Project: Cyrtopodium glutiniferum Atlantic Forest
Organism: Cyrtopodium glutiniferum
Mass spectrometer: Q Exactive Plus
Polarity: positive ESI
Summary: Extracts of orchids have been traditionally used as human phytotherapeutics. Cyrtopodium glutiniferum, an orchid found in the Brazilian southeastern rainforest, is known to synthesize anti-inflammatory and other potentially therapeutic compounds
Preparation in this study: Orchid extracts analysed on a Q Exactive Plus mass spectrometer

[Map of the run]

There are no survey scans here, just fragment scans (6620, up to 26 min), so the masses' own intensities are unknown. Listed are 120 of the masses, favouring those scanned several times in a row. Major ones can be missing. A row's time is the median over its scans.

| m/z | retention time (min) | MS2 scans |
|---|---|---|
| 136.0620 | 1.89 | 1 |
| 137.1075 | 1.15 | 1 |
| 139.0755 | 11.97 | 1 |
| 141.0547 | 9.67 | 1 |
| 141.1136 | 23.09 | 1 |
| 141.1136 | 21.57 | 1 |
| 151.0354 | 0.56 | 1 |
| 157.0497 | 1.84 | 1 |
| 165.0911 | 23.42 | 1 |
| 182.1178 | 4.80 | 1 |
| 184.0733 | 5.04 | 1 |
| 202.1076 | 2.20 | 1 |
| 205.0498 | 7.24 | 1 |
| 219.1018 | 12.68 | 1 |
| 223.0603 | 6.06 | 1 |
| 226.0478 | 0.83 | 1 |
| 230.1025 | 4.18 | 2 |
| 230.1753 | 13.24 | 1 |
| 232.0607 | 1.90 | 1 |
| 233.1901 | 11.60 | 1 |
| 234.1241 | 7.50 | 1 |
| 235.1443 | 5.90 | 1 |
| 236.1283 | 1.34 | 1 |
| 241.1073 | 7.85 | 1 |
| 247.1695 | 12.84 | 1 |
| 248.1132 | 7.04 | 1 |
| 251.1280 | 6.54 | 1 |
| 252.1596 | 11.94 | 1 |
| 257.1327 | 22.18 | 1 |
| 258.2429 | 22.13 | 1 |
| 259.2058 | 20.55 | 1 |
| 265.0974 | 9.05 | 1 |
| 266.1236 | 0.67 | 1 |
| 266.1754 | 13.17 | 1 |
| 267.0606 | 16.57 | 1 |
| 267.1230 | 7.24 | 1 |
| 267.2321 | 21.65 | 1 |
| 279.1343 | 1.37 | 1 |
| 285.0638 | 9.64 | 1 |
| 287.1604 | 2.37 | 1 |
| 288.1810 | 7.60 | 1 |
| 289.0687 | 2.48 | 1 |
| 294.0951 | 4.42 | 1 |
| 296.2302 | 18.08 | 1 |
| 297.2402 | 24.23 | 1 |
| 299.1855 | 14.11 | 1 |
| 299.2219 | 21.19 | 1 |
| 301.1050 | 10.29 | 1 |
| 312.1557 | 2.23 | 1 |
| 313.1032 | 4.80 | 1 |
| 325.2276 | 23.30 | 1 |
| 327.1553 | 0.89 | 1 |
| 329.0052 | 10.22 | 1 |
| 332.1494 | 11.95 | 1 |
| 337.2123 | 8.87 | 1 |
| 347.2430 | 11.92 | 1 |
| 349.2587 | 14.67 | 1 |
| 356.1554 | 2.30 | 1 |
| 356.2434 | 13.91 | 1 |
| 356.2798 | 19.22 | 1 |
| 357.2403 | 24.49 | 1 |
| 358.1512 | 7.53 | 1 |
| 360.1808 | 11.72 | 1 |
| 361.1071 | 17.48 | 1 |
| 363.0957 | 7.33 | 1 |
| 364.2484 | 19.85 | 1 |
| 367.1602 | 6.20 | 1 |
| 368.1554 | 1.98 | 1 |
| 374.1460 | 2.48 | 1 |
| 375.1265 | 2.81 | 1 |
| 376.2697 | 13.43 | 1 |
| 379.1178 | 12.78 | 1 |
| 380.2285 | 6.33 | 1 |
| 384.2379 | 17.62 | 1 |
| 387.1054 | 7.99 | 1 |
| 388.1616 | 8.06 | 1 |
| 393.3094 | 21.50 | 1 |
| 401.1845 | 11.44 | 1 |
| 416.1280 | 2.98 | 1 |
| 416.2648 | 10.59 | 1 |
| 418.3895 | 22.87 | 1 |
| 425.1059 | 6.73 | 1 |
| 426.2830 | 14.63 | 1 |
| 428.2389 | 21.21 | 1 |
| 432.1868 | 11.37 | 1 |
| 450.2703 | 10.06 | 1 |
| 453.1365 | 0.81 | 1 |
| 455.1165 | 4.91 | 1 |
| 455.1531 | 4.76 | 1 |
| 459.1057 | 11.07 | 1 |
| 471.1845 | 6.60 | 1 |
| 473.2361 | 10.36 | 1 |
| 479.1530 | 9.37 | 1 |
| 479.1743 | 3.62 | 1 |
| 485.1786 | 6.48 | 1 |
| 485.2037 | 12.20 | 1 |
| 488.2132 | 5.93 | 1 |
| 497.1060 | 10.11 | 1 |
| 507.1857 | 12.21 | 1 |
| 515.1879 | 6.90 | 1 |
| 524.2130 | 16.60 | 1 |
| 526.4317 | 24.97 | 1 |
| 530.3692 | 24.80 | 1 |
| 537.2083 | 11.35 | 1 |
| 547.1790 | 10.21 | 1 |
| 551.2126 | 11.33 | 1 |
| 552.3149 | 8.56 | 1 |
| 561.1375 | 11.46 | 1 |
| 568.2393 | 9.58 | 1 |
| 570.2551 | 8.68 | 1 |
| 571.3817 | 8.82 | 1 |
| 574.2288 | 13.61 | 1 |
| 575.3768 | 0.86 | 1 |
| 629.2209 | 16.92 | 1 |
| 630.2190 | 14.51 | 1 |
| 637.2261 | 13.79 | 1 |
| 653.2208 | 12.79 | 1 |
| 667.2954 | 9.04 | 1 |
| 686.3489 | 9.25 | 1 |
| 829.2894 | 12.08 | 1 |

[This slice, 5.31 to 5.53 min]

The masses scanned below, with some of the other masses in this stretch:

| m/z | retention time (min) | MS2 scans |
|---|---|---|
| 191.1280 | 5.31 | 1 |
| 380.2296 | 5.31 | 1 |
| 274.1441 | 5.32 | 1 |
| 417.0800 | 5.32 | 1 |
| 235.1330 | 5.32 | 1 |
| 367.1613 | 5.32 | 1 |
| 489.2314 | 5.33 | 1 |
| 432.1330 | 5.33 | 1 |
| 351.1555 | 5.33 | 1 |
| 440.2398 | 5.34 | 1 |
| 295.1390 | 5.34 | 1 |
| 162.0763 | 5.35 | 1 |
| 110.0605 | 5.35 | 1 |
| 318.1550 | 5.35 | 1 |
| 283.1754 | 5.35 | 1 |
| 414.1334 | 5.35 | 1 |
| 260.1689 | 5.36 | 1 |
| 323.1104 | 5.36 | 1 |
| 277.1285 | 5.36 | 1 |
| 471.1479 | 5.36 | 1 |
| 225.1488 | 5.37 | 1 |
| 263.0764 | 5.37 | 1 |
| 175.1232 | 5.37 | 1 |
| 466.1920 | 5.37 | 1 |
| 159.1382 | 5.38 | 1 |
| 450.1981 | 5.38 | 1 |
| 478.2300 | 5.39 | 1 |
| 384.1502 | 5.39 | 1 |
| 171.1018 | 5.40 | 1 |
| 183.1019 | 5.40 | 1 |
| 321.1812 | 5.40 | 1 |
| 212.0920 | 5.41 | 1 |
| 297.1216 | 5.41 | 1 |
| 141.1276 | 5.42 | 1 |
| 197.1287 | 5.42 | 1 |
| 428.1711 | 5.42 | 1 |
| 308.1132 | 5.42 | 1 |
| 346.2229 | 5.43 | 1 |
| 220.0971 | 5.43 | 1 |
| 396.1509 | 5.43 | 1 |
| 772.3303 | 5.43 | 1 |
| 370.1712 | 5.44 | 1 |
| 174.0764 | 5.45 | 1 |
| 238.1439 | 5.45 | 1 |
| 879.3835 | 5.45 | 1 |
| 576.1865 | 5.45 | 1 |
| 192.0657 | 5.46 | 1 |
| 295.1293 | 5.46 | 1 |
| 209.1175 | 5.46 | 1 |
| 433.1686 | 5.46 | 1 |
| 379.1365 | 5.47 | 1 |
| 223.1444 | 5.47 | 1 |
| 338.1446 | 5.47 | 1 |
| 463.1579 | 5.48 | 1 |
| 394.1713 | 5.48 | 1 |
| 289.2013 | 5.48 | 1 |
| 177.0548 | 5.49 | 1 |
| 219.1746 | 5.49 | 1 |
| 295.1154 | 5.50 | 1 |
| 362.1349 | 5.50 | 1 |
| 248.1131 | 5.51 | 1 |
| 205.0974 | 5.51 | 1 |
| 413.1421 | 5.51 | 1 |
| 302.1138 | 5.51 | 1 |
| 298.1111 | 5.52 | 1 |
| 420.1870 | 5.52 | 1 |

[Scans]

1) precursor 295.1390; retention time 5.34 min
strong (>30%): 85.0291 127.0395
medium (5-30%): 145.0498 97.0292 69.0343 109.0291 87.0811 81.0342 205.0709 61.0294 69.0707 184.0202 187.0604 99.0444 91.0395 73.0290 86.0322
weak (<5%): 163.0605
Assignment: C12H23O8+; most likely C12H22O8 as [M+H]+. No structure assigned. Confidence 0.96.
Fragment ions: m/z 61.0294 C2H5O2+; m/z 69.0343 C4H5O+; m/z 69.0707 C5H9+; m/z 73.0290 C3H5O2+; m/z 81.0342 C5H5O+; m/z 85.0291 C4H5O2+; m/z 87.0811 C5H11O+; m/z 91.0395 C3H7O3+; m/z 97.0292 C5H5O2+; m/z 99.0444 C5H7O2+; m/z 109.0291 C6H5O2+; m/z 127.0395 C6H7O3+; m/z 145.0498 C6H9O4+; m/z 163.0605 C6H11O5+; m/z 205.0709 C8H13O6+ loss of C4H10O2

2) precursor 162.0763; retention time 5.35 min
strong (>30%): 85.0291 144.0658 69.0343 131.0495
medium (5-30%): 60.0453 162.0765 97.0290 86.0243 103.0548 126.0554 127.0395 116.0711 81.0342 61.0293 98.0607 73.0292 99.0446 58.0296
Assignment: The ion is C6H12NO4+. Confidence 1.00.
Ranked candidates: 2-amino-3,4,5,6-tetrahydroxyhexanal, NC(C=O)C(O)C(O)C(O)CO as [M+H-H2O]+, p=0.11; Glucosamine, NC1C(O)OC(CO)C(O)C1O as [M+H-H2O]+, p=0.05; 3-amino-2,3-dideoxy-scyllo-inosose, NC1CC(=O)C(O)C(O)C1O as [M+H]+, p=0.03; other, p=0.81
Fragment ions: m/z 58.0296 C2H4NO+; m/z 60.0453 C2H6NO+; m/z 61.0293 C2H5O2+; m/z 69.0343 C4H5O+ loss of C2H7NO3; m/z 73.0292 C3H5O2+ loss of C3H7NO2; m/z 81.0342 C5H5O+; m/z 85.0291 C4H5O2+ loss of C2H7NO2; m/z 86.0243 C3H4NO2+ loss of C3H8O2; m/z 97.0290 C5H5O2+; m/z 98.0607 C5H8NO+ loss of CH2O2 + H2O; m/z 99.0446 C5H7O2+ loss of CH5NO2; m/z 116.0711 C5H10NO2+ loss of CH2O2; m/z 126.0554 C6H8NO2+ loss of 2 H2O; m/z 127.0395 C6H7O3+ loss of H2O + NH3; m/z 144.0658 C6H10NO3+ loss of H2O; m/z 162.0765 C6H12NO4+ precursor

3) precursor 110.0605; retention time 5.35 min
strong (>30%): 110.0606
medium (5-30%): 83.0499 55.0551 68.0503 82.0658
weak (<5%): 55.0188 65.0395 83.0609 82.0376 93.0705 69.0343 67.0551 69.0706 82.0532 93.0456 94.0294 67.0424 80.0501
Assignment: C6H8NO+; most likely C6H7NO as [M+H]+. No structure assigned. Confidence 0.70.
Fragment ions: m/z 55.0188 C3H3O+ loss of C3H5N; m/z 55.0551 C4H7+ loss of C2HNO; m/z 65.0395 C5H5+ loss of CH3NO; m/z 67.0551 C5H7+ loss of HNCO; m/z 68.0503 C4H6N+ loss of C2H2O; m/z 69.0343 C4H5O+ loss of C2H3N; m/z 80.0501 C5H6N+ loss of CH2O; m/z 82.0658 C5H8N+ loss of CO; m/z 83.0499 C5H7O+ loss of HCN; m/z 94.0294 C5H4NO+ loss of CH4; m/z 110.0606 C6H8NO+ precursor

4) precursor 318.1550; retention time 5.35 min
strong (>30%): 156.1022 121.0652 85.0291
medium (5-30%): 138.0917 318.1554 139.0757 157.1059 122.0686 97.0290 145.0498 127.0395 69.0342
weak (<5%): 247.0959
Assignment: The ion is C14H24NO7+. Confidence 1.00.
Fragment ions: m/z 69.0342 C4H5O+; m/z 85.0291 C4H5O2+; m/z 97.0290 C5H5O2+; m/z 121.0652 C8H9O+; m/z 127.0395 C6H7O3+; m/z 138.0917 C8H12NO+; m/z 139.0757 C8H11O2+; m/z 145.0498 C6H9O4+; m/z 156.1022 C8H14NO2+; m/z 318.1554 C14H24NO7+ precursor

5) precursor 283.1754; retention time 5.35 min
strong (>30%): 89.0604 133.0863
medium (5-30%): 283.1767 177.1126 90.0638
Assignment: [M+H]+, C12H26O7, OCCOCCOCCOCCOCCOCCO, Hexaethylene glycol [level 2]. (Organic oxygen compounds > Organooxygen compounds).
Fragment ions: m/z 89.0604 C4H9O2+ (*CCOCCO); m/z 133.0863 C6H13O3+ (*CCOCCOCCO); m/z 177.1126 C8H17O4+ (*CCOCCOCCOCCO); m/z 283.1767 C12H27O7+ precursor

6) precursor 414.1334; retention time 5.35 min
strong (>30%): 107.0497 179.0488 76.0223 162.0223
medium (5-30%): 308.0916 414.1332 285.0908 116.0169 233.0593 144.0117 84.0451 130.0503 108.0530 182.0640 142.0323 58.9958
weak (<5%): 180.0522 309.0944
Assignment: Level 2: S-(4-Hydroxybenzyl)glutathione | C17H23N3O7S | [M+H]+ | NC(CCC(=O)NC(CSCc1ccc(O)cc1)C(=O)NCC(=O)O)C(=O)O Alternative with the same formula: C=CC=CC=CC(=O)NC(CCC(=O)NC(CS)C(=O)NCC(=O)O)C(=O)O. Belongs to Organic acids and derivatives / Carboxylic acids and derivatives.
Fragment ions: m/z 58.9958 C2H3S+; m/z 76.0223 C2H6NS+; m/z 84.0451 C4H6NO+; m/z 107.0497 C7H7O+; m/z 116.0169 C4H6NOS+; m/z 130.0503 C5H8NO3+; m/z 142.0323 C6H8NOS+; m/z 144.0117 C5H6NO2S+; m/z 162.0223 C5H8NO3S+; m/z 179.0488 C5H11N2O3S+; m/z 182.0640 C9H12NOS+; m/z 285.0908 C12H17N2O4S+; m/z 308.0916 C10H18N3O6S+; m/z 414.1332 C17H24N3O7S+ precursor

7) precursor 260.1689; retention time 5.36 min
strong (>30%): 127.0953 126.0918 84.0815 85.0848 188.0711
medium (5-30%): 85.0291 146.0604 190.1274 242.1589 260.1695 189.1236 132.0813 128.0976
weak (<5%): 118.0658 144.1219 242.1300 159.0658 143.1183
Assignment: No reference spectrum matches. Formula: undetermined. Losses from the precursor: H2O to 242.1589. Fragments with one fitting formula: 126.0918 C7H12NO+, 85.0291 C4H5O2+, 84.0815 C5H10N+.

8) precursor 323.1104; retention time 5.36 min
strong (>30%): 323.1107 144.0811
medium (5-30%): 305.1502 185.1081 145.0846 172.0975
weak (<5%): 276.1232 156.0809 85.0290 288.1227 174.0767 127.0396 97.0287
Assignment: The ion is C14H20NaO7+. Another ion of the same compound would help confirm this.

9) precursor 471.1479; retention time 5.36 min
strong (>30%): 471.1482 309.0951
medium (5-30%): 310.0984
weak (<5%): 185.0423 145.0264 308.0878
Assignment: C19H28NaO12+; most likely C19H28O12 as [M+Na]+. No structure assigned. Confidence 1.00. Likely class: Organooxygen compounds.
Fragment ions: m/z 145.0264 C7H6NaO2+; m/z 185.0423 C6H10NaO5+; m/z 309.0951 C13H18NaO7+; m/z 471.1482 C19H28NaO12+ precursor

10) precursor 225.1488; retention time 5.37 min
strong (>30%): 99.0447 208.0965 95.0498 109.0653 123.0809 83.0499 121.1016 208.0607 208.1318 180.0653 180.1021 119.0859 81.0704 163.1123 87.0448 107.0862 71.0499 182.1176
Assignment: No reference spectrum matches. Formula: undetermined. Fragments with one fitting formula: 163.1123 C11H15O+, 123.0809 C8H11O+, 121.1016 C9H13+, 119.0859 C9H11+, 109.0653 C7H9O+, 107.0862 C8H11+, 99.0447 C5H7O2+, 95.0498 C6H7O+, 87.0448 C4H7O2+, 83.0499 C5H7O+, 81.0704 C6H9+.

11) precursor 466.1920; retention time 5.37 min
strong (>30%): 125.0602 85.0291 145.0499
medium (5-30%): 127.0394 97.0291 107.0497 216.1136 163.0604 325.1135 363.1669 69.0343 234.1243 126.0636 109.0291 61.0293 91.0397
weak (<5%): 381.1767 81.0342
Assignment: Elutes with scan 9, and the two masses fit one molecule, C19H28O12, as [M+Na]+ there and [M+NH4]+ here. That would make the ion C19H32NO12+.
Fragment ions: m/z 61.0293 C2H5O2+; m/z 69.0343 C4H5O+; m/z 81.0342 C5H5O+; m/z 85.0291 C4H5O2+; m/z 91.0397 C3H7O3+; m/z 97.0291 C5H5O2+; m/z 107.0497 C7H7O+; m/z 109.0291 C6H5O2+; m/z 125.0602 C7H9O2+; m/z 127.0394 C6H7O3+; m/z 145.0499 C6H9O4+; m/z 163.0604 C6H11O5+; m/z 325.1135 C12H21O10+; m/z 363.1669 C16H27O9+; m/z 381.1767 C16H29O10+ loss of C3H3NO2

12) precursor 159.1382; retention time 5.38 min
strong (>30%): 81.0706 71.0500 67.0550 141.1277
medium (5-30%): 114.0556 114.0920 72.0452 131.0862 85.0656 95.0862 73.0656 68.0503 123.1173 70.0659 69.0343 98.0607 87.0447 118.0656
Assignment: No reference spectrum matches. Formula: undetermined. Losses from the precursor: H2O to 141.1277, 2 H2O to 123.1173. Fragments with one fitting formula: 141.1277 C9H17O+, 114.0920 C6H12NO+, 87.0447 C4H7O2+, 85.0656 C5H9O+, 73.0656 C4H9O+.

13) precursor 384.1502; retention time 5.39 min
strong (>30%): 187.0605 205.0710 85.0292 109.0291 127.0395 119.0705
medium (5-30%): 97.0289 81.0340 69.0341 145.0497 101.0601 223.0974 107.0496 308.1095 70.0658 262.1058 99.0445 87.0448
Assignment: C14H26NO11+; most likely C14H22O11 as [M+NH4]+. No structure assigned. Confidence 0.93.
Fragment ions: m/z 69.0341 C4H5O+; m/z 81.0340 C5H5O+; m/z 85.0292 C4H5O2+; m/z 87.0448 C4H7O2+; m/z 97.0289 C5H5O2+; m/z 99.0445 C5H7O2+; m/z 101.0601 C5H9O2+; m/z 107.0496 C7H7O+; m/z 109.0291 C6H5O2+; m/z 119.0705 C5H11O3+; m/z 127.0395 C6H7O3+; m/z 145.0497 C6H9O4+; m/z 187.0605 C8H11O5+; m/z 205.0710 C8H13O6+; m/z 223.0974 C12H15O4+

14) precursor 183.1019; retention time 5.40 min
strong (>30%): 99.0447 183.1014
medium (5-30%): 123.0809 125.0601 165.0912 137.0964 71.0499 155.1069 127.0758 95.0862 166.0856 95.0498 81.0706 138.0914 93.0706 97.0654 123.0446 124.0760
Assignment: C10H15O3+; most likely C10H14O3 as [M+H]+. No structure assigned. Confidence 0.81.
Fragment ions: m/z 71.0499 C4H7O+; m/z 81.0706 C6H9+; m/z 93.0706 C7H9+ loss of C3H6O3; m/z 95.0498 C6H7O+ loss of C4H8O2; m/z 95.0862 C7H11+ loss of C3H4O3; m/z 97.0654 C6H9O+ loss of C4H6O2; m/z 99.0447 C5H7O2+ loss of C5H8O; m/z 123.0446 C7H7O2+ loss of C3H8O; m/z 123.0809 C8H11O+ loss of C2H4O2; m/z 125.0601 C7H9O2+ loss of C3H6O; m/z 127.0758 C7H11O2+ loss of C3H4O; m/z 137.0964 C9H13O+ loss of CH2O2; m/z 155.1069 C9H15O2+ loss of CO; m/z 165.0912 C10H13O2+ loss of H2O; m/z 183.1014 C10H15O3+ precursor

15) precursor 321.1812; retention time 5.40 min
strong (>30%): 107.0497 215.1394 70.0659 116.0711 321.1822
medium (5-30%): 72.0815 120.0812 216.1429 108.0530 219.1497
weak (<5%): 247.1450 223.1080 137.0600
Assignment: C17H25N2O4+; most likely C17H24N2O4 as [M+H]+. No structure assigned. Confidence 0.97. Likely class: Carboxylic acids and derivatives.
Ranked candidates for C17H24N2O4 [M+H]+: CC(C)C(NCc1ccccc1O)C(=O)N1CCCC1C(=O)O (in silico), p=0.13; other, p=0.87
Fragment ions: m/z 70.0659 C4H8N+; m/z 72.0815 C4H10N+; m/z 107.0497 C7H7O+; m/z 116.0711 C5H10NO2+; m/z 120.0812 C8H10N+; m/z 137.0600 C8H9O2+; m/z 215.1394 C10H19N2O3+; m/z 219.1497 C13H19N2O+; m/z 223.1080 C11H15N2O3+ loss of C6H10O; m/z 247.1450 C14H19N2O2+ loss of C3H6O2; m/z 321.1822 C17H25N2O4+ precursor

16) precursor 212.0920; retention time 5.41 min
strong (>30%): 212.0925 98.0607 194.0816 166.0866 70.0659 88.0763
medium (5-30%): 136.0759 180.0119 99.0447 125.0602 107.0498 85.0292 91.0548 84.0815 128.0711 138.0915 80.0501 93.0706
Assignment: The ion is C10H14NO4+. Confidence 0.99.
Fragment ions: m/z 70.0659 C4H8N+; m/z 80.0501 C5H6N+; m/z 84.0815 C5H10N+; m/z 85.0292 C4H5O2+; m/z 88.0763 C4H10NO+; m/z 91.0548 C7H7+; m/z 93.0706 C7H9+; m/z 98.0607 C5H8NO+; m/z 99.0447 C5H7O2+; m/z 107.0498 C7H7O+; m/z 125.0602 C7H9O2+ loss of C3H5NO2; m/z 128.0711 C6H10NO2+ loss of C4H4O2; m/z 136.0759 C8H10NO+ loss of C2H4O3; m/z 138.0915 C8H12NO+ loss of C2H2O3; m/z 166.0866 C9H12NO2+ loss of CH2O2; m/z 194.0816 C10H12NO3+ loss of H2O; m/z 212.0925 C10H14NO4+ precursor

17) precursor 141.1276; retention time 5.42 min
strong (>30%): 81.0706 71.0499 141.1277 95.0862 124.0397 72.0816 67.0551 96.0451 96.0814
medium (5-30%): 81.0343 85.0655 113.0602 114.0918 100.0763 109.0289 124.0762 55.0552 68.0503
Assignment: C9H17O+; most likely C9H16O as [M+H]+. No structure assigned.

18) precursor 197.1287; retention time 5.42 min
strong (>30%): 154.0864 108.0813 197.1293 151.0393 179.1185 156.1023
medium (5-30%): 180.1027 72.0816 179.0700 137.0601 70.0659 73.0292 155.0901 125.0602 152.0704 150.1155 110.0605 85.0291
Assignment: The ion is C10H17N2O2+. Confidence 0.98.
Fragment ions: m/z 70.0659 C4H8N+; m/z 72.0816 C4H10N+; m/z 73.0292 C3H5O2+; m/z 85.0291 C4H5O2+; m/z 108.0813 C7H10N+ loss of C3H7NO2; m/z 110.0605 C6H8NO+ loss of C4H9NO; m/z 125.0602 C7H9O2+ loss of C3H8N2; m/z 137.0601 C8H9O2+ loss of C2H8N2; m/z 150.1155 C9H14N2+•; m/z 152.0704 C8H10NO2+ loss of C2H7N; m/z 154.0864 C8H12NO2+ loss of C2H5N; m/z 156.1023 C8H14NO2+ loss of C2H3N; m/z 179.1185 C10H15N2O+ loss of H2O; m/z 180.1027 C10H14NO2+ loss of NH3; m/z 197.1293 C10H17N2O2+ precursor

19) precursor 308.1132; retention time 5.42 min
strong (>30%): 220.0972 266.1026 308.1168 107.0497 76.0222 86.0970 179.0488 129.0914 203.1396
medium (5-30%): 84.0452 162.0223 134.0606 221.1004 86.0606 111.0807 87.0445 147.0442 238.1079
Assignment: Ion formula probably C15H18NO6+. Confidence 0.63.
Fragment ions: m/z 84.0452 C4H6NO+; m/z 86.0606 C4H8NO+; m/z 86.0970 C5H12N+; m/z 87.0445 C4H7O2+; m/z 107.0497 C7H7O+; m/z 111.0807 C7H11O+; m/z 129.0914 C7H13O2+; m/z 134.0606 C8H8NO+; m/z 147.0442 C9H7O2+; m/z 220.0972 C12H14NO3+ loss of C3H4O3; m/z 238.1079 C12H16NO4+ loss of C3H2O2; m/z 266.1026 C13H16NO5+ loss of C2H2O; m/z 308.1168 C15H18NO6+ precursor

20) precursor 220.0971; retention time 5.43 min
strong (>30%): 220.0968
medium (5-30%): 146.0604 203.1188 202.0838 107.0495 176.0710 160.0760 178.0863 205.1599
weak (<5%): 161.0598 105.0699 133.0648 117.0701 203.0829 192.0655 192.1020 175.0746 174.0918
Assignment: The ion is C12H14NO3+. Confidence 0.98.
Fragment ions: m/z 105.0699 C8H9+; m/z 107.0495 C7H7O+; m/z 117.0701 C9H9+; m/z 133.0648 C9H9O+ loss of C3H5NO2; m/z 146.0604 C9H8NO+ loss of C3H6O2; m/z 160.0760 C10H10NO+ loss of C2H4O2; m/z 161.0598 C10H9O2+ loss of C2H5NO; m/z 174.0918 C11H12NO+ loss of CH2O2; m/z 176.0710 C10H10NO2+ loss of C2H4O; m/z 178.0863 C10H12NO2+ loss of C2H2O; m/z 192.0655 C10H10NO3+ loss of C2H4; m/z 192.1020 C11H14NO2+ loss of CO; m/z 220.0968 C12H14NO3+ precursor

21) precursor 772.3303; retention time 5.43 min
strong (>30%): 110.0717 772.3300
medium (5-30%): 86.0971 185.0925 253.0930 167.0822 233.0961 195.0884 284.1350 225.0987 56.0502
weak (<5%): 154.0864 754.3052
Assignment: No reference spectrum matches. Formula: undetermined. Fragments with one fitting formula: 167.0822 C8H11N2O2+, 110.0717 C5H8N3+, 86.0971 C5H12N+, 56.0502 C3H6N+.

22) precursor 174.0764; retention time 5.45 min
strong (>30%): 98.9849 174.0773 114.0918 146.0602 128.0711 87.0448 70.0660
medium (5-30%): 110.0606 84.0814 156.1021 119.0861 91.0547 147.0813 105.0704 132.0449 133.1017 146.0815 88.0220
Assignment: Ion formula probably C7H12NO4+. This spectrum alone may not be enough to confirm it. Confidence 0.68.
Fragment ions: m/z 70.0660 C4H8N+; m/z 84.0814 C5H10N+ loss of C2H2O4; m/z 87.0448 C4H7O2+ loss of C3H5NO2; m/z 110.0606 C6H8NO+ loss of CH2O2 + H2O; m/z 128.0711 C6H10NO2+ loss of CH2O2; m/z 146.0815 C6H12NO3+ loss of CO; m/z 174.0773 C7H12NO4+ precursor

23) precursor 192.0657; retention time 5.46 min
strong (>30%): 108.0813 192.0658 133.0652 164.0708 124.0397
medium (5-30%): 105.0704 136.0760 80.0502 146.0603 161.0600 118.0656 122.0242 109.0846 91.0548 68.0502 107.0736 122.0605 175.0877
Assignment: The ion is C10H10NO3+. Confidence 0.95.
Fragment ions: m/z 68.0502 C4H6N+; m/z 80.0502 C5H6N+; m/z 91.0548 C7H7+; m/z 105.0704 C8H9+ loss of C2HNO3; m/z 108.0813 C7H10N+ loss of C3O3; m/z 118.0656 C8H8N+ loss of C2H2O3; m/z 122.0242 C6H4NO2+ loss of C4H6O; m/z 122.0605 C7H8NO+ loss of C3H2O2; m/z 124.0397 C6H6NO2+ loss of C4H4O; m/z 133.0652 C9H9O+ loss of CHNO2; m/z 136.0760 C8H10NO+ loss of C2O2; m/z 146.0603 C9H8NO+ loss of CH2O2; m/z 164.0708 C9H10NO2+ loss of CO; m/z 192.0658 C10H10NO3+ precursor

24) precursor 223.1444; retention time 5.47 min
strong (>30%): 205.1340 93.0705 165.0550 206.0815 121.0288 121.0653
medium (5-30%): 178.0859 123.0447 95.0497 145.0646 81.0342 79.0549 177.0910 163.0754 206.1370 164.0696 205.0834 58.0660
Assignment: Ion formula probably C12H19N2O2+. Confidence 0.79.
Fragment ions: m/z 58.0660 C3H8N+; m/z 79.0549 C6H7+; m/z 81.0342 C5H5O+; m/z 93.0705 C7H9+; m/z 95.0497 C6H7O+; m/z 121.0288 C7H5O2+; m/z 121.0653 C8H9O+; m/z 123.0447 C7H7O2+; m/z 145.0646 C10H9O+; m/z 163.0754 C10H11O2+ loss of C2H8N2; m/z 177.0910 C11H13O2+ loss of CH6N2; m/z 205.1340 C12H17N2O+ loss of H2O

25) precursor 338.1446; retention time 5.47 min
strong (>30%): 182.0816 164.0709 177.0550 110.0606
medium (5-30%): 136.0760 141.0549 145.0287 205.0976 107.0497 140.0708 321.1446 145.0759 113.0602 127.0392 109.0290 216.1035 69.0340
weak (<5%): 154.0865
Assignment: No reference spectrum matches. Formula: undetermined. Fragments with one fitting formula: 141.0549 C7H9O3+, 140.0708 C7H10NO2+, 136.0760 C8H10NO+, 127.0392 C6H7O3+, 113.0602 C6H9O2+, 110.0606 C6H8NO+, 109.0290 C6H5O2+, 107.0497 C7H7O+, 69.0340 C4H5O+.

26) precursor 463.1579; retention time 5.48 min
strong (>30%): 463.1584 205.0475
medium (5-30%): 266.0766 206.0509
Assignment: C21H28NaO10+; most likely C21H28O10 as [M+Na]+. No structure assigned. Confidence 0.90.
Ranked candidates for C21H28O10 [M+Na]+: COc1cc(C(O)C(CO)Oc2c(OC)cc(C(O)C(O)CO)cc2OC)ccc1O, p=0.23; other, p=0.77
Fragment ions: m/z 205.0475 C9H10NaO4+; m/z 266.0766 C11H15NaO6+•; m/z 463.1584 C21H28NaO10+ precursor

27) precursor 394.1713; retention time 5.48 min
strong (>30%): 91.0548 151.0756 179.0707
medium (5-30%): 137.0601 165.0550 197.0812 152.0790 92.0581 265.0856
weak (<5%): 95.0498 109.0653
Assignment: C16H28NO10+; most likely C16H24O10 as [M+NH4]+. No structure assigned. Confidence 0.93.
Fragment ions: m/z 91.0548 C7H7+; m/z 95.0498 C6H7O+; m/z 109.0653 C7H9O+; m/z 137.0601 C8H9O2+; m/z 151.0756 C9H11O2+; m/z 165.0550 C9H9O3+; m/z 179.0707 C10H11O3+; m/z 197.0812 C10H13O4+

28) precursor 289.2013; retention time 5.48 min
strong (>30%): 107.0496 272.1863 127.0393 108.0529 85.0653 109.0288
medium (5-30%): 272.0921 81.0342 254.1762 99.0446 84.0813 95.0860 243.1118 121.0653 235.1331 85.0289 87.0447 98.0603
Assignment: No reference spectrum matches. Formula: undetermined. Fragments with one fitting formula: 99.0446 C5H7O2+, 98.0603 C5H8NO+, 95.0860 C7H11+, 87.0447 C4H7O2+, 85.0653 C5H9O+, 85.0289 C4H5O2+, 84.0813 C5H10N+, 81.0342 C5H5O+.

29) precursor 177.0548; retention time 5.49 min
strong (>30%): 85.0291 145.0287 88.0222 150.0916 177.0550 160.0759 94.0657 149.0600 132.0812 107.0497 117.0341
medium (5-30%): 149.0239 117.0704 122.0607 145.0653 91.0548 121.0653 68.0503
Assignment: The ion is C10H9O3+. Confidence 0.99.
Fragment ions: m/z 85.0291 C4H5O2+ loss of C6H4O; m/z 91.0548 C7H7+ loss of C3H2O3; m/z 107.0497 C7H7O+ loss of C3H2O2; m/z 117.0341 C8H5O+ loss of C2H4O2; m/z 121.0653 C8H9O+ loss of C2O2; m/z 145.0287 C9H5O2+ loss of CH4O; m/z 149.0239 C8H5O3+ loss of C2H4; m/z 149.0600 C9H9O2+ loss of CO; m/z 177.0550 C10H9O3+ precursor

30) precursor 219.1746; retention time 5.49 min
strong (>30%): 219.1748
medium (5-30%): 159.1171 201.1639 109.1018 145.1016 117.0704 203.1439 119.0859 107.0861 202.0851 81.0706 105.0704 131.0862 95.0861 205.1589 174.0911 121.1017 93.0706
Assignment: The ion is C15H23O+. Confidence 1.00.
Fragment ions: m/z 81.0706 C6H9+; m/z 93.0706 C7H9+; m/z 95.0861 C7H11+; m/z 105.0704 C8H9+; m/z 107.0861 C8H11+; m/z 109.1018 C8H13+; m/z 117.0704 C9H9+; m/z 119.0859 C9H11+; m/z 121.1017 C9H13+ loss of C6H10O; m/z 131.0862 C10H11+ loss of C5H12O; m/z 145.1016 C11H13+ loss of C4H10O; m/z 159.1171 C12H15+ loss of C3H8O; m/z 201.1639 C15H21+ loss of H2O; m/z 203.1439 C14H19O+ loss of CH4; m/z 205.1589 C14H21O+ loss of CH2; m/z 219.1748 C15H23O+ precursor

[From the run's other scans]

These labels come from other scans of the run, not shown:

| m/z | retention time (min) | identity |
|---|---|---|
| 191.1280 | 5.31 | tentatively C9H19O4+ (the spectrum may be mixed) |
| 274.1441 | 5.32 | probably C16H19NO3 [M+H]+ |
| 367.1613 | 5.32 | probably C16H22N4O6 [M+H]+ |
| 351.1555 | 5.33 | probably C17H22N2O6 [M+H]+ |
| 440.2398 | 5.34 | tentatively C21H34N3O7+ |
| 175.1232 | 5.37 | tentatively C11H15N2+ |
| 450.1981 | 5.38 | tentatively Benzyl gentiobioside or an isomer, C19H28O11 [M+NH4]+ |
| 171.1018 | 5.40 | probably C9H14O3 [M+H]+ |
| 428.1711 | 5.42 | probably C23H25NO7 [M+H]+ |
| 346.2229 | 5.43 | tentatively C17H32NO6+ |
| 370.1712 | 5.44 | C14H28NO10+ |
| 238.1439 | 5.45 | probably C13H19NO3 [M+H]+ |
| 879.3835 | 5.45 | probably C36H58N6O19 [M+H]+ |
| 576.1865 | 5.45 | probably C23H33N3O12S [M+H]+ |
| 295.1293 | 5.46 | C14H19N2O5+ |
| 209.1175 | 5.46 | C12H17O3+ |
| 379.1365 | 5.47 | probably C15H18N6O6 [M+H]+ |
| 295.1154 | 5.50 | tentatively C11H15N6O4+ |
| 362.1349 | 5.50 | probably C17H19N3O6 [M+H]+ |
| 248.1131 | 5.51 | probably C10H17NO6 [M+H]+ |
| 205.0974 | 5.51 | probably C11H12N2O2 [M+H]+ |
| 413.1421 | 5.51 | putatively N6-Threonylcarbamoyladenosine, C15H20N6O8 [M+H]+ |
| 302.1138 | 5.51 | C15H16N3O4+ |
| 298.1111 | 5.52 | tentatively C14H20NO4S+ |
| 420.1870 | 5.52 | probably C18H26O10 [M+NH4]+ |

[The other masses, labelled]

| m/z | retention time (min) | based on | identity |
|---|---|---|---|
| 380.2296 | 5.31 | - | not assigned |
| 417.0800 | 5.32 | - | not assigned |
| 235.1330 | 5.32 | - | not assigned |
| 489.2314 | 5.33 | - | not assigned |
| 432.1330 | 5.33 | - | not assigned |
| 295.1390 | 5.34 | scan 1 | probably C12H22O8 [M+H]+ |
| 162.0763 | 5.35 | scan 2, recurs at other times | C6H12NO4+ (perhaps background, or a peak's tail) |
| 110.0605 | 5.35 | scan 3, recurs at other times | probably C6H7NO [M+H]+ (perhaps background, or a peak's tail) |
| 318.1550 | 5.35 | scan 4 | C14H24NO7+ |
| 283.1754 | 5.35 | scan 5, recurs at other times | putatively Hexaethylene glycol, C12H26O7 [M+H]+, usually a lab contaminant (perhaps background, or a peak's tail) |
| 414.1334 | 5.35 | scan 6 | putatively S-(4-Hydroxybenzyl)glutathione or an isomer, C17H23N3O7S [M+H]+ |
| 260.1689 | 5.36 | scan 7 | not assigned |
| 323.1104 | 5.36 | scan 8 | probably C14H20NaO7+ |
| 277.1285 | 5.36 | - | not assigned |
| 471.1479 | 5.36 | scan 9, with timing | probably [M+Na]+ of the molecule that gives 466.1920 (C19H28O12) |
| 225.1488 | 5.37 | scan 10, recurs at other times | not assigned (perhaps background, or a peak's tail) |
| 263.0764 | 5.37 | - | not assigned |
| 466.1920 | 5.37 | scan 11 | probably C19H28O12 [M+NH4]+ |
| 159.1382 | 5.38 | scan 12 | not assigned |
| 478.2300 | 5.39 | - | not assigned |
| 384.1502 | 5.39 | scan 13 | probably C14H22O11 [M+NH4]+ |
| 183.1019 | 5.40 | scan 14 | probably C10H14O3 [M+H]+ |
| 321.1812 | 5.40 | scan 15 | probably C17H24N2O4 [M+H]+ |
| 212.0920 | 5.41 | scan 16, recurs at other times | C10H14NO4+ (perhaps background, or a peak's tail) |
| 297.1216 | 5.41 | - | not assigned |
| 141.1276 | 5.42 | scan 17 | probably C9H16O [M+H]+ |
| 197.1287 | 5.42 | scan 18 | C10H17N2O2+ |
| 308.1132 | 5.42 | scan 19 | tentatively C15H18NO6+ |
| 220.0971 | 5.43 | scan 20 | C12H14NO3+ |
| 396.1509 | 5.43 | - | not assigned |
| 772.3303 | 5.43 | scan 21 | not assigned |
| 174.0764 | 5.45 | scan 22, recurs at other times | tentatively C7H12NO4+ (perhaps background, or a peak's tail) |
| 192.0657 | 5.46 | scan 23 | C10H10NO3+ |
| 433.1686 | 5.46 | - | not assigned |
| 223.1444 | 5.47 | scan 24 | tentatively C12H19N2O2+ |
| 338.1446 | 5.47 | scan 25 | not assigned |
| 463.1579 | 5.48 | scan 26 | probably C21H28O10 [M+Na]+ |
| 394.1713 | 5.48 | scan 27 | probably C16H24O10 [M+NH4]+ |
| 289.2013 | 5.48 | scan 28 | not assigned |
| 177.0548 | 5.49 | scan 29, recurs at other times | C10H9O3+ (perhaps background, or a peak's tail) |
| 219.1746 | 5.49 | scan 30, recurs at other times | C15H23O+ (perhaps background, or a peak's tail) |

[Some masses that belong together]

- At 5.37 min, 2 masses probably come from one molecule, C19H28O12: 466.1920 [M+NH4]+ and 471.1479 [M+Na]+.